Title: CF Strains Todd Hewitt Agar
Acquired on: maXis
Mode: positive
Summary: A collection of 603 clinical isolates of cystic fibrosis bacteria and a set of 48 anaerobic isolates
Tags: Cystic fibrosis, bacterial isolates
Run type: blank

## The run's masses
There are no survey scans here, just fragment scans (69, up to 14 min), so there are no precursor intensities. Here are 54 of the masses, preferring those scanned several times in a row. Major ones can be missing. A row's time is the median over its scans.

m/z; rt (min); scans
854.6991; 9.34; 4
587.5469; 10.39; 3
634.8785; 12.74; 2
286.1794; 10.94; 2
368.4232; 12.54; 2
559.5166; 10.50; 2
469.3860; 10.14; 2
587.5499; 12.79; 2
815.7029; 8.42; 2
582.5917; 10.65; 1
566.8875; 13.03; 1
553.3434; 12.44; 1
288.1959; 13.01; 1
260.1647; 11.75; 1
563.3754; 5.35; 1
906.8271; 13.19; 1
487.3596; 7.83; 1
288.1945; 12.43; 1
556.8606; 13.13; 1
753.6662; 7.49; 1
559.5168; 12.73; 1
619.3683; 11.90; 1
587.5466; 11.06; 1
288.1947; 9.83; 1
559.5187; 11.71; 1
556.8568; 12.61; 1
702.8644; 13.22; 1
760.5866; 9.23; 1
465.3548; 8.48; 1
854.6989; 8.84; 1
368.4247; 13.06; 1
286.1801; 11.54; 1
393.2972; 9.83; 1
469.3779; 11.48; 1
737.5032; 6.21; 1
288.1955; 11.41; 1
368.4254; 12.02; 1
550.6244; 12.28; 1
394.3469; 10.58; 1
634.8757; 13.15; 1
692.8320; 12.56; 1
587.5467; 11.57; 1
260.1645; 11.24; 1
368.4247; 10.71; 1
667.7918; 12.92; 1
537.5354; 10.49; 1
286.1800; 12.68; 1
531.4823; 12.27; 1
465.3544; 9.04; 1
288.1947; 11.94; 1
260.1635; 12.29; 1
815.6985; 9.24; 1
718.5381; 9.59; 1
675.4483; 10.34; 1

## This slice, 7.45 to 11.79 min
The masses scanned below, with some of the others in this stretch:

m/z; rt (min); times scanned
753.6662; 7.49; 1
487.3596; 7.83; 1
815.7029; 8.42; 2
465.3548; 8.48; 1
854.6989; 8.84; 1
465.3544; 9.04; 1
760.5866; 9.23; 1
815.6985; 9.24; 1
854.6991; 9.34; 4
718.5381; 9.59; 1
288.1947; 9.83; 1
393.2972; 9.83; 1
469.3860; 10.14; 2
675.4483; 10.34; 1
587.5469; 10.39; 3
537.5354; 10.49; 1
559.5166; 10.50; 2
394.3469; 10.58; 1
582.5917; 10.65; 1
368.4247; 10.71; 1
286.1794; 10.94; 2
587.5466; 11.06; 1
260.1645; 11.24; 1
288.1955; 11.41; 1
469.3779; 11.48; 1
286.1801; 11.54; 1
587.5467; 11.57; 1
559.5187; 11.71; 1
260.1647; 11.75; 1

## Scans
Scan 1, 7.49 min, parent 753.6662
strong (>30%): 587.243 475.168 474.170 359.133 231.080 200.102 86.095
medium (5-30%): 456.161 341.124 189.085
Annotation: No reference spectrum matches. No formula scored well. Low-mass fragments fit 86.095 C5H12N+. Often a marker: 86.095 (leucine or isoleucine immonium); isomers are possible.

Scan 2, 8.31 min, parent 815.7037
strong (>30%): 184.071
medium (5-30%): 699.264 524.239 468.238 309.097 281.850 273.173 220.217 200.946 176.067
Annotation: [M+H]+ of SM 42:1;O2, C47H95N2O6P (rule-based lipid annotation).

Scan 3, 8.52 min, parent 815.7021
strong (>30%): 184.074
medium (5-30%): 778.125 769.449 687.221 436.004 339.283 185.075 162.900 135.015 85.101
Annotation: Level 3: SM 42:1;O2 | C47H95N2O6P | [M+H]+.
Peaks:
85.101 C6H13+

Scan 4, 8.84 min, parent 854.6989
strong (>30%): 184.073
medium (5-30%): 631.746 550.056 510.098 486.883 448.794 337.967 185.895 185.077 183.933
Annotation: ether phosphatidylcholine; PC O-42:3; C50H96NO7P; [M+H]+.
Peaks:
184.073 C5H15NO4P+

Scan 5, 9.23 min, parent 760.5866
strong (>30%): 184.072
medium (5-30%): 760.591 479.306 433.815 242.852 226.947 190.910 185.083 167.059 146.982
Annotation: Probably PC 34:1, C42H82NO8P, as [M+H]+.

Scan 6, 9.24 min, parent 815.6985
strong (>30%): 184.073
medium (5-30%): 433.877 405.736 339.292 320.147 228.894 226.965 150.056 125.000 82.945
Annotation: sphingomyelin; SM 42:1;O2; C47H95N2O6P; [M+H]+.
Peaks:
125.000 C2H6O4P+
184.073 C5H15NO4P+

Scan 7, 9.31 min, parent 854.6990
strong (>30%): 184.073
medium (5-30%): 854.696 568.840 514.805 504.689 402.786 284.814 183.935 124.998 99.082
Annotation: [M+H]+ of PC O-42:3, C50H96NO7P (rule-based lipid annotation).
Peaks:
184.073 C5H15NO4P+
854.696 C50H97NO7P+ (precursor)

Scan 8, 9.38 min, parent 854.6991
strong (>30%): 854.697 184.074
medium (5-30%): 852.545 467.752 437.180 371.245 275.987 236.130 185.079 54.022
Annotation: ether phosphatidylcholine; PC O-42:3; C50H96NO7P; [M+H]+.

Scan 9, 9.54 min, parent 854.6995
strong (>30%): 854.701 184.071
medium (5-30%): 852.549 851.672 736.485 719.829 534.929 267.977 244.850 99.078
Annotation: ether phosphatidylcholine; PC O-42:3; C50H96NO7P; [M+H]+.
Peaks:
184.071 C5H15NO4P+
854.701 C50H97NO7P+ (precursor)

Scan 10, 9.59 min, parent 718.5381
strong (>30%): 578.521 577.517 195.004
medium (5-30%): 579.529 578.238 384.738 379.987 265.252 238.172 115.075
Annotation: Lipid: PE 34:1 (C39H76NO8P, [M+H]+).
Peaks:
115.075 C6H11O2+
195.004 C5H8O6P+
265.252 C18H33O+
577.517 C37H69O4+

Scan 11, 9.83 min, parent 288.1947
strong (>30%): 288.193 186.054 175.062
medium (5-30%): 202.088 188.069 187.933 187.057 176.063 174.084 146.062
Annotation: Ion formula probably C18H26NO2+.

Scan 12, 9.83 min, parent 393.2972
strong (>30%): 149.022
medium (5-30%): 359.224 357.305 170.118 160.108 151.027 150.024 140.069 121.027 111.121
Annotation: The ion is C22H42NaO4+. This scan alone may not settle the call.

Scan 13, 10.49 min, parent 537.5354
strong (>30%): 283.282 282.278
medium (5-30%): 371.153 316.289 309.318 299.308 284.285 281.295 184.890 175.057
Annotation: Ion formula probably C34H69N2O2+. Much of the strong signal is not assigned to this ion.

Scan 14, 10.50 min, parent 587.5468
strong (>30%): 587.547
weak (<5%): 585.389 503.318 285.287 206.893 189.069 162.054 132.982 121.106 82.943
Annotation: Ion formula probably C36H72N2NaO2+. This ion alone may not settle the call.

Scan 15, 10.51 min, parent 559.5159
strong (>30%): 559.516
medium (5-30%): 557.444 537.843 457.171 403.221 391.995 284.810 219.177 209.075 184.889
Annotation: Ion formula probably C34H68N2NaO2+. This ion alone may not settle the call.

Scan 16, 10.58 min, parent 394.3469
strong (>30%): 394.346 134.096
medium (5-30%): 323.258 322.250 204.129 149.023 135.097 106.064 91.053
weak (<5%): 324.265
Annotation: Tentatively DODPA, CC(C)(C)CC(C)(C)c1ccc(Nc2ccc(C(C)(C)CC(C)(C)C)cc2)cc1 or a related isomer (C28H43N, [M+H]+). Confidence 0.65. Likely class: Benzene and substituted derivatives.
Structure candidates for C28H43N [M+H]+, most likely first:
DODPA, CC(C)(C)CC(C)(C)c1ccc(Nc2ccc(C(C)(C)CC(C)(C)C)cc2)cc1 (0.43)
CCC(C)CC(C)(C)c1ccc(Nc2ccc(C(C)(C)CC(C)(C)C)cc2)cc1 (0.06)
something else (0.51)
Peaks:
91.053 C7H7+
106.064 C7H8N+
134.096 C9H12N+
322.250 C23H32N+ (loss of C5H12)
324.265 C23H34N+ (loss of C5H10)
394.346 C28H44N+ (precursor)

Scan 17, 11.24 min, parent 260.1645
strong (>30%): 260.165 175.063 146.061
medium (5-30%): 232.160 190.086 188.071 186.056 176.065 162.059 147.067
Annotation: C16H22NO2+; most likely C16H21NO2 as [M+H]+. No structure assigned. Confidence 0.93. Likely class: Quinolines and derivatives.
Structure candidates for C16H21NO2 [M+H]+, most likely first:
2-heptyl-3-hydroxy-4(1H)-Quinolone, CCCCCCCc1nc2ccccc2c(O)c1O (0.20)
something else (0.80)
Peaks:
146.061 C9H8NO+
188.071 C11H10NO2+ (loss of C5H12)
190.086 C11H12NO2+ (loss of C5H10)
260.165 C16H22NO2+ (precursor)

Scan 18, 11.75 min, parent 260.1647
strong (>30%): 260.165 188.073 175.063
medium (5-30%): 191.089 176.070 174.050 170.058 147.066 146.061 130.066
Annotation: C16H22NO2+; most likely C16H21NO2 as [M+H]+. No structure assigned. Confidence 0.90. Likely class: Quinolines and derivatives.
Structure candidates for C16H21NO2 [M+H]+, most likely first:
2-heptyl-3-hydroxy-4(1H)-Quinolone, CCCCCCCc1nc2ccccc2c(O)c1O (0.21)
something else (0.79)
Peaks:
130.066 C9H8N+
146.061 C9H8NO+
176.070 C10H10NO2+ (loss of C6H12)
260.165 C16H22NO2+ (precursor)

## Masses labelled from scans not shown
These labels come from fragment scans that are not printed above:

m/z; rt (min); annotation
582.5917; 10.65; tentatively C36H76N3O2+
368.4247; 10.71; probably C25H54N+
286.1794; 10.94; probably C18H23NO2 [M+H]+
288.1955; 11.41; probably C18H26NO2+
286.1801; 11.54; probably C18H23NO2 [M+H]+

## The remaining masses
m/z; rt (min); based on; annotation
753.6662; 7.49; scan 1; no label
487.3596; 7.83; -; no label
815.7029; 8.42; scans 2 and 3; SM 42:1;O2, C47H95N2O6P [M+H]+
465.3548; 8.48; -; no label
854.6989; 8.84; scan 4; PC O-42:3, C50H96NO7P [M+H]+
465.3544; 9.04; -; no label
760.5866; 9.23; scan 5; likely PC 34:1, C42H82NO8P [M+H]+
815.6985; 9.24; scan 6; SM 42:1;O2, C47H95N2O6P [M+H]+
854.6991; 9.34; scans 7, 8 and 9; PC O-42:3, C50H96NO7P [M+H]+
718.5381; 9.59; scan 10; PE 34:1, C39H76NO8P [M+H]+
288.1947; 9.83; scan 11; tentatively C18H26NO2+
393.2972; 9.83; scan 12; probably C22H42NaO4+
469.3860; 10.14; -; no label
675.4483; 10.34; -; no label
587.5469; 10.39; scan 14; tentatively C36H72N2NaO2+
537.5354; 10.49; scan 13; tentatively C34H69N2O2+ (the spectrum may be mixed)
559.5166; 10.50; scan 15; tentatively C34H68N2NaO2+
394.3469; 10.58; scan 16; tentatively DODPA or an isomer, C28H43N [M+H]+, usually a lab contaminant
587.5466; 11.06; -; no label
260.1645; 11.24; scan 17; probably C16H21NO2 [M+H]+
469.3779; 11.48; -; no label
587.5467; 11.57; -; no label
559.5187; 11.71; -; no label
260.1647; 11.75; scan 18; probably C16H21NO2 [M+H]+